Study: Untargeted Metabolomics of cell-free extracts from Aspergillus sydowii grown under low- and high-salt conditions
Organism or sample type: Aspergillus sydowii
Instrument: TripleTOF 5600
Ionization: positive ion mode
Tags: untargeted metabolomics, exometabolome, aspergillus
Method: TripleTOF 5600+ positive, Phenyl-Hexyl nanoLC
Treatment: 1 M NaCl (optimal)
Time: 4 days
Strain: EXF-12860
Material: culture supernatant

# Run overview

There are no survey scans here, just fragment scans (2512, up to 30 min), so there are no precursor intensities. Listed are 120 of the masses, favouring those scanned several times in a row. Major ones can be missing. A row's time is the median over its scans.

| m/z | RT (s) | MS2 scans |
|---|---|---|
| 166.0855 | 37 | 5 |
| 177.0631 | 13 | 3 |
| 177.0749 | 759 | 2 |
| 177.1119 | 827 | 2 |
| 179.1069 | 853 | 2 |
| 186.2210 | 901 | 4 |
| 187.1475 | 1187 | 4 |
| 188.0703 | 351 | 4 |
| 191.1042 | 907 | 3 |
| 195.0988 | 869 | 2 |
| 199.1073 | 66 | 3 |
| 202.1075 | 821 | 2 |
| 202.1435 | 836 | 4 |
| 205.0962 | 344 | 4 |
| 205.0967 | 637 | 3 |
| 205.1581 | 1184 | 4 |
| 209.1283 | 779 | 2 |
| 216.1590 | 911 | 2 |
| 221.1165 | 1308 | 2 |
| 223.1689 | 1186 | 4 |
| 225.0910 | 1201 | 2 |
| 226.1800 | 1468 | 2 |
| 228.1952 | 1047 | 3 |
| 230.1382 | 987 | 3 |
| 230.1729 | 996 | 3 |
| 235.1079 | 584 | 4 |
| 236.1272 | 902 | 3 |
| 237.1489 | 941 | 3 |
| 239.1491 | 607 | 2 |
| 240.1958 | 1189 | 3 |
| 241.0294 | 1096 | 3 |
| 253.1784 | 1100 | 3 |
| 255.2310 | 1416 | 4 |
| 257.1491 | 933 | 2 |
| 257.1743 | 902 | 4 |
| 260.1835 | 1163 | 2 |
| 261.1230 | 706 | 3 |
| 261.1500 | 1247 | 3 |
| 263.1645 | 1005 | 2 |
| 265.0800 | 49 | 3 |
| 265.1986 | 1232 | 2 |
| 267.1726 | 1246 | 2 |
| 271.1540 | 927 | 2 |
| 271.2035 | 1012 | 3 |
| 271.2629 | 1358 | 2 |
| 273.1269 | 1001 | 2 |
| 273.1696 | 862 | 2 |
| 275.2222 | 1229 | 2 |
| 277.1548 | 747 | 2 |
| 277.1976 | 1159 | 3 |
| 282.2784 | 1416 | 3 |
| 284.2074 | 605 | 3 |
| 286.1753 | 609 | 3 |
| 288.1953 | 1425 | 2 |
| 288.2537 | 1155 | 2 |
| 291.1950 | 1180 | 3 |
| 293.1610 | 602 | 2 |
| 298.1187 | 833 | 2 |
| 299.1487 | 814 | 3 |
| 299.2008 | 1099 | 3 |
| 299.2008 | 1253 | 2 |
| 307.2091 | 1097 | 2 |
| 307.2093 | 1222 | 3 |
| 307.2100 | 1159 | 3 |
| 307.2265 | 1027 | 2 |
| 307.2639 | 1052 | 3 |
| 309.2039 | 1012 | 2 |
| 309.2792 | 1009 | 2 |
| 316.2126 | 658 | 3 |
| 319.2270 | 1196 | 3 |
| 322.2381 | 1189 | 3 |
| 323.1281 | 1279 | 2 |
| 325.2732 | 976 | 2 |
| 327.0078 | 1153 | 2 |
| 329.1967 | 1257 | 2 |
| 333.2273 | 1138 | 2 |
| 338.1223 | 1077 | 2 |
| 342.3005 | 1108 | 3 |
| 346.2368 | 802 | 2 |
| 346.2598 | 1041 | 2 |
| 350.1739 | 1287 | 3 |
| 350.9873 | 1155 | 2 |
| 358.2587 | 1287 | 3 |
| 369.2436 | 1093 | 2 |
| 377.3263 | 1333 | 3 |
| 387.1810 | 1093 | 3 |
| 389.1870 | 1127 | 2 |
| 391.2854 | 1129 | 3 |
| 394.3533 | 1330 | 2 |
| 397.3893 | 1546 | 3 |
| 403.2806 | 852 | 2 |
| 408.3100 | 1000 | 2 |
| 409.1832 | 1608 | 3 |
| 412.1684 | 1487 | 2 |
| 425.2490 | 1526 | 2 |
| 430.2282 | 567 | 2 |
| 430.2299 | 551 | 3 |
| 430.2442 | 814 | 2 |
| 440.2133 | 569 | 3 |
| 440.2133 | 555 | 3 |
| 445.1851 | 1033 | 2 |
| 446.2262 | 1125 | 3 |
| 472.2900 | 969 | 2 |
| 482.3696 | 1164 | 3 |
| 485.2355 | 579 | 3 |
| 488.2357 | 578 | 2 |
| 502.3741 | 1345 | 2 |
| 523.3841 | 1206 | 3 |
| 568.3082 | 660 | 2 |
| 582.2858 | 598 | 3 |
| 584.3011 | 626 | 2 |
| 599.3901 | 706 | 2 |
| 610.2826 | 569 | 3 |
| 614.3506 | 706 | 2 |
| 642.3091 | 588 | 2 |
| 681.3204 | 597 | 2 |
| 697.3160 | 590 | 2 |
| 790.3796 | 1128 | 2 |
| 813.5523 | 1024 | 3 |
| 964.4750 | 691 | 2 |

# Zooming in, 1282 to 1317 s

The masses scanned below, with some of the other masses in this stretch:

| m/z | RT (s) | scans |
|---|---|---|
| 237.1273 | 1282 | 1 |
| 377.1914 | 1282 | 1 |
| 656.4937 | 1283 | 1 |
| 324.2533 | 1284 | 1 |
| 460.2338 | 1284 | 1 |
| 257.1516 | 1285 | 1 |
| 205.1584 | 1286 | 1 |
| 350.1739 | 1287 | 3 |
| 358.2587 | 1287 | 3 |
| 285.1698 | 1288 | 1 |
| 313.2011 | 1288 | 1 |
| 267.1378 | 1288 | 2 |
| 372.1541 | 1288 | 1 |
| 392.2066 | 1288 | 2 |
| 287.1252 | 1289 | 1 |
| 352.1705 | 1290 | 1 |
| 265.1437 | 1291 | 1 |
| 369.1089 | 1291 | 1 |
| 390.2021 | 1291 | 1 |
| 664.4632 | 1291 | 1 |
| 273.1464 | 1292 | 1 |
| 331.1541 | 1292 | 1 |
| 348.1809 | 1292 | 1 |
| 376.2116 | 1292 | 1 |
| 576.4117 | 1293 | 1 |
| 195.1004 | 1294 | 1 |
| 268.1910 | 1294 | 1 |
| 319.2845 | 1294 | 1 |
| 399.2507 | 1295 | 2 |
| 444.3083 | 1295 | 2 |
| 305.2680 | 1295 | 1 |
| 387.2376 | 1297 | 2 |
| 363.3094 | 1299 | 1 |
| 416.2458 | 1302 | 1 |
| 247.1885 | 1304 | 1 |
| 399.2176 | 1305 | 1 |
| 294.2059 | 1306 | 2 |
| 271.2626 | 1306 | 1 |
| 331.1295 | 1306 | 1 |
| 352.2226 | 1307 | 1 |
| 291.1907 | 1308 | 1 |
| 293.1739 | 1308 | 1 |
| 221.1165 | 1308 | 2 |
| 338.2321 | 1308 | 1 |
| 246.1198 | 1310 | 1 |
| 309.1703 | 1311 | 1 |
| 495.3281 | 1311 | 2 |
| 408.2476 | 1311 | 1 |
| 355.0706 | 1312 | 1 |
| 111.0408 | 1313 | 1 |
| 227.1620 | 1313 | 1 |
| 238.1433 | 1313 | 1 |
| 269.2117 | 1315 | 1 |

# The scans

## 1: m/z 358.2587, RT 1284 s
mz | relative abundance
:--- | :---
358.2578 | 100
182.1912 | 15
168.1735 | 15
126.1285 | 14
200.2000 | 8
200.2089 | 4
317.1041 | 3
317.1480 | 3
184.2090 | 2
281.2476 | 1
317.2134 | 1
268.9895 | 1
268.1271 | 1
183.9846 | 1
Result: Formula candidates: C19H36NO5+ 0.53. If right, neutral C19H35NO5, [M+H]+. Under C19H36NO5+: fragment formulas: 281.2476 C18H33O2+, 200.2000 C12H26NO+, 182.1912 C12H24N+, 168.1735 C11H22N+, 126.1285 C8H16N+.

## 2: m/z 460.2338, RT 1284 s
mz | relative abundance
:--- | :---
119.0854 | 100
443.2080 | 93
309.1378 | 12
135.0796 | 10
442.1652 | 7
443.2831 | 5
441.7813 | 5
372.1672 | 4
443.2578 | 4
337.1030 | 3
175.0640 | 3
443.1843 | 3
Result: Mass differences fit NH3 to 443.2080. Formula candidates: C25H34NO7+ 0.63. If right, neutral C25H30O7, [M+NH4]+. Under C25H34NO7+: fragment formulas: 443.2080 C25H31O7+, 135.0796 C9H11O+, 119.0854 C9H11+. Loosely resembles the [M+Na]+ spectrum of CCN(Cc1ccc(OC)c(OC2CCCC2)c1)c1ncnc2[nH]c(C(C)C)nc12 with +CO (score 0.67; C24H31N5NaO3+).

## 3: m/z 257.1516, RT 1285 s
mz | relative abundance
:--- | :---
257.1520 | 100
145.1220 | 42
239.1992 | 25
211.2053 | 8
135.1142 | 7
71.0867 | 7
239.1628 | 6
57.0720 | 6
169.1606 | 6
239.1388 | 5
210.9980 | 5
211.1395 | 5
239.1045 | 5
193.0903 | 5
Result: By mass alone: 169.1606 C11H21O+, 71.0867 C5H11+.

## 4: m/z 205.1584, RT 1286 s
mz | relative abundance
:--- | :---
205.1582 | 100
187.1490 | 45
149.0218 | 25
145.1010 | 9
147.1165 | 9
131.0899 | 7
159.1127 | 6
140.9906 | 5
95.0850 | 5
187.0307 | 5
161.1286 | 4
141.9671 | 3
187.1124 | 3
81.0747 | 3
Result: Composition C14H21O+; not identified further. This scan alone may not settle the call.
Fragment ions:
- 95.0850 C7H11+
- 145.1010 C11H13+
- 147.1165 C11H15+
- 187.1490 C14H19+
- 205.1582 precursor

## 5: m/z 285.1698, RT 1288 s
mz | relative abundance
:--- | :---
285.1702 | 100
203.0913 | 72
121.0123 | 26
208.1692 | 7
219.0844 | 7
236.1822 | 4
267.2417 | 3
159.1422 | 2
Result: Formula candidates: C15H25O5+ 0.53. If right, neutral C15H24O5, [M+H]+. Under C15H25O5+: fragment formulas: 203.0913 C9H15O5+, 121.0123 C3H5O5+.

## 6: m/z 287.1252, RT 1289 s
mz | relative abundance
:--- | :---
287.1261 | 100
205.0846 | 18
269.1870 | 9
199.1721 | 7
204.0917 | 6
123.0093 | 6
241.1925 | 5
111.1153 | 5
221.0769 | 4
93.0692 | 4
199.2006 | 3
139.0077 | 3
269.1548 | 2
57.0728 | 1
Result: Best ion formula, uncertain: C15H20NaO4+.
Fragment ions:
- 221.0769 C10H14NaO4+
- 287.1261 precursor

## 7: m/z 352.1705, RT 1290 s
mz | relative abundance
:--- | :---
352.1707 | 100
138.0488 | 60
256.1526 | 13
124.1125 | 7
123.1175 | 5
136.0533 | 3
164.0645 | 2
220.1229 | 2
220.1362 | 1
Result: By mass alone: 124.1125 C8H14N+, 123.1175 C9H15+.

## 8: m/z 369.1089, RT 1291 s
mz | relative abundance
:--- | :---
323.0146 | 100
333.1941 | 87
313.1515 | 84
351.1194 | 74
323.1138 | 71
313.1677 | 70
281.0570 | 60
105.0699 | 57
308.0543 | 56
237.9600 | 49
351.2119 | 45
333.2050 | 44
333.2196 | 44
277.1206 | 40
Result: Composition C19H22KO5+; not identified further. Another ion of the same compound would help confirm this.

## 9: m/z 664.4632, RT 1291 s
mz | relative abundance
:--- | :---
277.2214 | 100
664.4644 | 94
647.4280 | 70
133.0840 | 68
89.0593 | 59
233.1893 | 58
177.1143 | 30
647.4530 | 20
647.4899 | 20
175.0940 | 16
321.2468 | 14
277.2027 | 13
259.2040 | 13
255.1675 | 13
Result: Composition C34H66NO11+; not identified further.

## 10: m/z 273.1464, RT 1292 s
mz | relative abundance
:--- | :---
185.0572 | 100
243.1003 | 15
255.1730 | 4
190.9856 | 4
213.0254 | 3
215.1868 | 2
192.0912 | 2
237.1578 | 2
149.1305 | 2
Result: Best ion formula, uncertain: C15H22NaO3+.
Fragment ions:
- 185.0572 C10H10NaO2+
- 243.1003 C13H16NaO3+

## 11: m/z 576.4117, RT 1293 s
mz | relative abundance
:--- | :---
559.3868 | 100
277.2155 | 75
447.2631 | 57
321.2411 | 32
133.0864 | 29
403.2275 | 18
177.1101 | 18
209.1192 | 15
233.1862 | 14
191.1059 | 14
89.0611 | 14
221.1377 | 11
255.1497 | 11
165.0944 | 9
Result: [M+NH4]+ of C30H54O9; best candidate, uncertain: Anapoe-X-114, CC(C)(C)CC(C)(C)c1ccc(OCCOCCOCCOCCOCCOCCOCCOCCO)cc1. Class: Benzene and substituted derivatives.
Chance of each structure for C30H54O9 [M+NH4]+:
- Anapoe-X-114, CC(C)(C)CC(C)(C)c1ccc(OCCOCCOCCOCCOCCOCCOCCOCCO)cc1: 0.70
- CCCCCCCCc1ccc(OCCOCCOCCOCCOCCOCCOCCOCCO)cc1: 0.05
- something else: 0.25
Fragment ions:
- 89.0611 C4H9O2+
- 133.0864 C6H13O3+
- 191.1059 C12H15O2+
- 209.1192 C12H17O3+
- 221.1377 C10H21O5+
- 277.2155 C18H29O2+
- 447.2631 C22H39O9+
- 559.3868 C30H55O9+

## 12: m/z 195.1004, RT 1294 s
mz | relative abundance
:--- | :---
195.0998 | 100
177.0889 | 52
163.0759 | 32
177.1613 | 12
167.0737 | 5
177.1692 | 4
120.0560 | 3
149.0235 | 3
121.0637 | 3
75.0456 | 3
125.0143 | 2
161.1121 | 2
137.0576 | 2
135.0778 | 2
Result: Best ion formula, uncertain: C11H15O3+.

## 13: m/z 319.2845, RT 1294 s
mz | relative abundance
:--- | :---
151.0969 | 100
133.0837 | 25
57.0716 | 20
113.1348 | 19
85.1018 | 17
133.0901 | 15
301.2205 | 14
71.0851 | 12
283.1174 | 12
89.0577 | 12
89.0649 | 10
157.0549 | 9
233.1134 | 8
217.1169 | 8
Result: By mass alone: 85.1018 C6H13+, 71.0851 C5H11+. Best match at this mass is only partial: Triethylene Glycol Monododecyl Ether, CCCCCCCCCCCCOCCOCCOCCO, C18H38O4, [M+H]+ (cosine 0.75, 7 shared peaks).

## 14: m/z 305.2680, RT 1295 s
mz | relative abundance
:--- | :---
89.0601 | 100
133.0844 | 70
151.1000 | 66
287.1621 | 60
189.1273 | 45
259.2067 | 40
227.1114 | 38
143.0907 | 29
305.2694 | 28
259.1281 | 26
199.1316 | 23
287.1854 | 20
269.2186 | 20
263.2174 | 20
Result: Composition C17H37O4+; not identified further. This scan alone may not settle the call.

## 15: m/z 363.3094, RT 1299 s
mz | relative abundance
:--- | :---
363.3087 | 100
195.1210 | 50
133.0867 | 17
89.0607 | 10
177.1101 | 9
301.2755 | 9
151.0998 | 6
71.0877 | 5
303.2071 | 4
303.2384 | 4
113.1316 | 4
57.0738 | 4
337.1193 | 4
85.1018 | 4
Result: Tentatively 3,6,9,12-Tetraoxatetracosan-1-ol, CCCCCCCCCCCCOCCOCCOCCOCCO or a related isomer (C20H42O5, [M+H]+).
Chance of each structure for C20H42O5 [M+H]+:
- 3,6,9,12-Tetraoxatetracosan-1-ol, CCCCCCCCCCCCOCCOCCOCCOCCO: 0.35
- 2-[2-[2-[2-(3-methylundecoxy)ethoxy]ethoxy]ethoxy]ethanol, CCCCCCCCC(C)CCOCCOCCOCCOCCO: 0.05
- 2-[2-[2-[2-(4-methylundecoxy)ethoxy]ethoxy]ethoxy]ethanol, CCCCCCCC(C)CCCOCCOCCOCCOCCO: 0.05
- 2-[2-[2-[2-(2-methylundecoxy)ethoxy]ethoxy]ethoxy]ethanol, CCCCCCCCCC(C)COCCOCCOCCOCCO: 0.04
- 2-[2-[2-[2-(7-methylundecoxy)ethoxy]ethoxy]ethoxy]ethanol, CCCCC(C)CCCCCCOCCOCCOCCOCCO: 0.03
- something else: 0.48
Fragment ions:
- 85.1018 C6H13+
- 113.1316 C8H17+
- 195.1210 C8H19O5+
- 301.2755 C18H37O3+
- 363.3087 precursor

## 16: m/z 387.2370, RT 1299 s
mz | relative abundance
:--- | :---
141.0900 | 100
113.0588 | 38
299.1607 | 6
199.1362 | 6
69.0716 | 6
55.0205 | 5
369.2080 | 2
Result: Best ion formula, uncertain: C20H35O7+. Another ion of the same compound would help confirm this.
Fragment ions:
- 113.0588 C6H9O2+
- 141.0900 C8H13O2+

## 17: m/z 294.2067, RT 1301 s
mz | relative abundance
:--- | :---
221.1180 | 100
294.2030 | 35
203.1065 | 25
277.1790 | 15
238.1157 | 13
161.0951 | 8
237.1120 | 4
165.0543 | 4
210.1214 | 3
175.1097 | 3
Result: C17H28NO3+; most likely C17H24O3 as [M+NH4]+. No structure assigned. Class: Benzene and substituted derivatives.
Fragment ions:
- 161.0951 C11H13O+
- 221.1180 C13H17O3+
- 277.1790 C17H25O3+

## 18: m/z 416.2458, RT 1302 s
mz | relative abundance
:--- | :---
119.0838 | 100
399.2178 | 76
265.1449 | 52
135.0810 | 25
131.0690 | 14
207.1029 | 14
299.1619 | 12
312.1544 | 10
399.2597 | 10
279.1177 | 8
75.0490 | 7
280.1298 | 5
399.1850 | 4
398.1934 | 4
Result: C24H34NO5+; most likely C24H30O5 as [M+NH4]+. No structure assigned.
Fragment ions:
- 131.0690 C6H11O3+
- 135.0810 C9H11O+
- 207.1029 C12H15O3+
- 265.1449 C15H21O4+
- 299.1619 C19H23O3+
- 399.2178 C24H31O5+

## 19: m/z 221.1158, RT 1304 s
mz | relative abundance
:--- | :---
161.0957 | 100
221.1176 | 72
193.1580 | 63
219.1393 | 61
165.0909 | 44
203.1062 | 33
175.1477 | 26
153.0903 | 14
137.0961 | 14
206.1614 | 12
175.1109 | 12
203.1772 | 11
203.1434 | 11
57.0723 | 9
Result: C13H17O3+; most likely C13H16O3 as [M+H]+. No structure assigned.
Fragment ions:
- 137.0961 C9H13O+
- 153.0903 C9H13O2+
- 161.0957 C11H13O+
- 165.0909 C10H13O2+
- 175.1109 C12H15O+
- 203.1062 C13H15O2+
- 221.1176 precursor

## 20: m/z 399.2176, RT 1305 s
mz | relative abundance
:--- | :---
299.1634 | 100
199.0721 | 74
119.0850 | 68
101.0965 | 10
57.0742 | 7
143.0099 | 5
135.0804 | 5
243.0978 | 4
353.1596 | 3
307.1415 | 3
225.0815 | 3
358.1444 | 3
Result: Elutes with scan 18, and the two masses fit one molecule, C24H30O5, as [M+NH4]+ there and [M+H]+ here. That would make the ion C24H31O5+.
Fragment ions:
- 101.0965 C6H13O+
- 119.0850 C9H11+
- 135.0804 C9H11O+
- 299.1634 C19H23O3+

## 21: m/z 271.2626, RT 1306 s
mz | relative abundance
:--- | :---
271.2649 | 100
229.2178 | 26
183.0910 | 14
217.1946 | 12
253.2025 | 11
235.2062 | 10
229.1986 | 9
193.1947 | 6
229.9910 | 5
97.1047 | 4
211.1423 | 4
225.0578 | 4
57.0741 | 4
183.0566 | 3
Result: Best ion formula, uncertain: C17H35O2+.

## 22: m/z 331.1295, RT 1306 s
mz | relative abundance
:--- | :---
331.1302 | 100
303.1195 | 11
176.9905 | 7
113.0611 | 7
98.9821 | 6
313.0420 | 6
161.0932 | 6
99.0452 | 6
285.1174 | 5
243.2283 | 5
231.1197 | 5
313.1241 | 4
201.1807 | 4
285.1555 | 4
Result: By mass alone: 113.0611 C6H9O2+.

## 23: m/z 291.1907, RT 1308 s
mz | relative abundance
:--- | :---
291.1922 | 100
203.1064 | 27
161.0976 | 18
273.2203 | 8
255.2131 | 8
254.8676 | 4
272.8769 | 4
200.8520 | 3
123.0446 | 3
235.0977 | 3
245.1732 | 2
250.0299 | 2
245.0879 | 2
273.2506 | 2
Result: Best ion formula, uncertain: C16H28NaO3+. Another ion of the same compound would help confirm this.

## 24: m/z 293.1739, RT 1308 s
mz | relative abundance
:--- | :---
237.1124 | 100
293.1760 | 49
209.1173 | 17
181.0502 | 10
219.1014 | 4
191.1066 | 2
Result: C17H25O4+; most likely C17H24O4 as [M+H]+. No structure assigned. This scan alone may not settle the call.
Fragment ions:
- 181.0502 C9H9O4+
- 209.1173 C12H17O3+
- 219.1014 C13H15O3+
- 237.1124 C13H17O4+
- 293.1760 precursor

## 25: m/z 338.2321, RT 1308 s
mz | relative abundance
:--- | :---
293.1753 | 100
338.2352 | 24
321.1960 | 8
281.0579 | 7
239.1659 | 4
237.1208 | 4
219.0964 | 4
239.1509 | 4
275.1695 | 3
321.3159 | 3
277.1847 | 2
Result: Best ion formula, uncertain: C19H32NO4+. This scan alone may not settle the call.
Fragment ions:
- 239.1659 C14H23O3+
- 293.1753 C17H25O4+
- 338.2352 precursor

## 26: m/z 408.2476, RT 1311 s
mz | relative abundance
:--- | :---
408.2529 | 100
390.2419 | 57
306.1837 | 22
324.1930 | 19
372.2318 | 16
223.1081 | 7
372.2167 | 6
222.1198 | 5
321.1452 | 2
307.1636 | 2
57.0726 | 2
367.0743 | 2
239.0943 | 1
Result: Best ion formula, uncertain: C21H34N3O5+.
Fragment ions:
- 223.1081 C11H15N2O3+
- 306.1837 C16H24N3O3+
- 321.1452 C16H21N2O5+
- 372.2318 C21H30N3O3+
- 390.2419 C21H32N3O4+
- 408.2529 precursor

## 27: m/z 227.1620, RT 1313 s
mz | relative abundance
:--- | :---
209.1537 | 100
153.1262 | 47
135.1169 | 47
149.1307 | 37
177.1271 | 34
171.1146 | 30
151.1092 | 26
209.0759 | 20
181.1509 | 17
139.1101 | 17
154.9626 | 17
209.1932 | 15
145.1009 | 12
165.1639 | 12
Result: Best ion formula, uncertain: C13H23O3+. This scan alone may not settle the call.
Fragment ions:
- 135.1169 C10H15+
- 145.1009 C11H13+
- 153.1262 C10H17O+
- 165.1639 C12H21+
- 177.1271 C12H17O+
- 209.1537 C13H21O2+

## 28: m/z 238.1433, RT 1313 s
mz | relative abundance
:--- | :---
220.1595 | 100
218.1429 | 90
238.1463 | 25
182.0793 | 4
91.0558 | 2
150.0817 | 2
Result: Best ion formula, uncertain: C13H20NO3+. Another ion of the same compound would help confirm this. Much of the strong signal is not assigned to this ion.

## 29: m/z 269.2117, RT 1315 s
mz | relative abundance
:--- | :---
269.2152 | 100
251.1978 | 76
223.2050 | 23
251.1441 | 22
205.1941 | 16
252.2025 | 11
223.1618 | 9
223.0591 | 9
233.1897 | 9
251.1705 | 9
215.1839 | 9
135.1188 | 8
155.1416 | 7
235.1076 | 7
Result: Mass differences fit 2 H2O to 233.1897, CH2O2 to 223.2050, CH2O2 + H2O to 205.1941.

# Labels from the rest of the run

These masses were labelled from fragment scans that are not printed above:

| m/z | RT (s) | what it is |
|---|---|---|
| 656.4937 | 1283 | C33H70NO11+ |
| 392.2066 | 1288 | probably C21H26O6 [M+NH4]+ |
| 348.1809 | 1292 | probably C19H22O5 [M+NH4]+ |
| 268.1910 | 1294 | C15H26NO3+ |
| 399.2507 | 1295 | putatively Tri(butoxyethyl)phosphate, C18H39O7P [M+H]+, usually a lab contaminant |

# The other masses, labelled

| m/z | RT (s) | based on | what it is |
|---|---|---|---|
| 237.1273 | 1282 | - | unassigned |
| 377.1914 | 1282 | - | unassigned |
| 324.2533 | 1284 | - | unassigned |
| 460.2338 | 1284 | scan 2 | unassigned |
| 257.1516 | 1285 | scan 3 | unassigned |
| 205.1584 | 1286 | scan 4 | probably C14H21O+ |
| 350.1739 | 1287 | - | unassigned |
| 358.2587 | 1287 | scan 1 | unassigned |
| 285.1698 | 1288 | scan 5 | unassigned |
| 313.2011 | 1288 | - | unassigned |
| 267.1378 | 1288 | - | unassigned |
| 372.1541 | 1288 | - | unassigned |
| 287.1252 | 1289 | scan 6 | tentatively C15H20NaO4+ |
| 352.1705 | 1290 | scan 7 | unassigned |
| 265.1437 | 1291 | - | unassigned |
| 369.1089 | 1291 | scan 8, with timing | probably [M+K]+ of the molecule that gives 348.1809 (C19H22O5) |
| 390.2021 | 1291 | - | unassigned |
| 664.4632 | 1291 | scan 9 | probably C34H66NO11+ |
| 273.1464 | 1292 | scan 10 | tentatively C15H22NaO3+ |
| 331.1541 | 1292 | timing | probably [M+H]+ of the molecule that gives 348.1809 (C19H22O5) |
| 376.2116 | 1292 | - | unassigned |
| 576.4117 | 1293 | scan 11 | tentatively Anapoe-X-114, C30H54O9 [M+NH4]+, usually a lab contaminant |
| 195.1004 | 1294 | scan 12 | tentatively C11H15O3+ |
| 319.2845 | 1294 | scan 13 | unassigned |
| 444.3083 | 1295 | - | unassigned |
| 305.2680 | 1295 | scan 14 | probably C17H37O4+ |
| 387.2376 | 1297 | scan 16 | tentatively C20H35O7+ |
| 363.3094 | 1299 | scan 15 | tentatively 3,6,9,12-Tetraoxatetracosan-1-ol or an isomer, C20H42O5 [M+H]+, usually a lab contaminant |
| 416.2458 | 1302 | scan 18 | probably C24H30O5 [M+NH4]+ |
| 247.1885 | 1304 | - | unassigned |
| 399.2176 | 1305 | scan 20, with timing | probably [M+H]+ of the molecule that gives 416.2458 (C24H30O5) |
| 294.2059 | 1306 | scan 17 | probably C17H24O3 [M+NH4]+ |
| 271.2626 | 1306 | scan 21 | tentatively C17H35O2+ |
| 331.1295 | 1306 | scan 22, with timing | probably [M+K]+ of the molecule that gives 293.1739 (C17H24O4) |
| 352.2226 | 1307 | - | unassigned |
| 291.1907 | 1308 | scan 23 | tentatively C16H28NaO3+ |
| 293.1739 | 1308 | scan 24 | probably C17H24O4 [M+H]+ |
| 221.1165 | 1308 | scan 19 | probably C13H16O3 [M+H]+ |
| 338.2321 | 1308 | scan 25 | tentatively C19H32NO4+ |
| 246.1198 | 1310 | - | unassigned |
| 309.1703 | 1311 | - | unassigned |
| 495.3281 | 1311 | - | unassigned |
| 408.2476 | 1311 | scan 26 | tentatively C21H34N3O5+ |
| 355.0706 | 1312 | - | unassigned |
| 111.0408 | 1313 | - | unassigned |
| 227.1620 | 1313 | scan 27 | tentatively C13H23O3+ |
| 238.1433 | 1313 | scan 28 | tentatively C13H20NO3+ (the spectrum may be mixed) |
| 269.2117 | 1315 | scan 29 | unassigned |

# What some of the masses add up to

- At 1292 s, 3 masses probably come from one molecule, C19H22O5: 348.1809 [M+NH4]+, 331.1541 [M+H]+ and 369.1089 [M+K]+.
- At 1302 s, 2 masses probably come from one molecule, C24H30O5: 416.2458 [M+NH4]+ and 399.2176 [M+H]+.
- At 1308 s, 2 masses probably come from one molecule, C17H24O4: 293.1739 [M+H]+ and 331.1295 [M+K]+.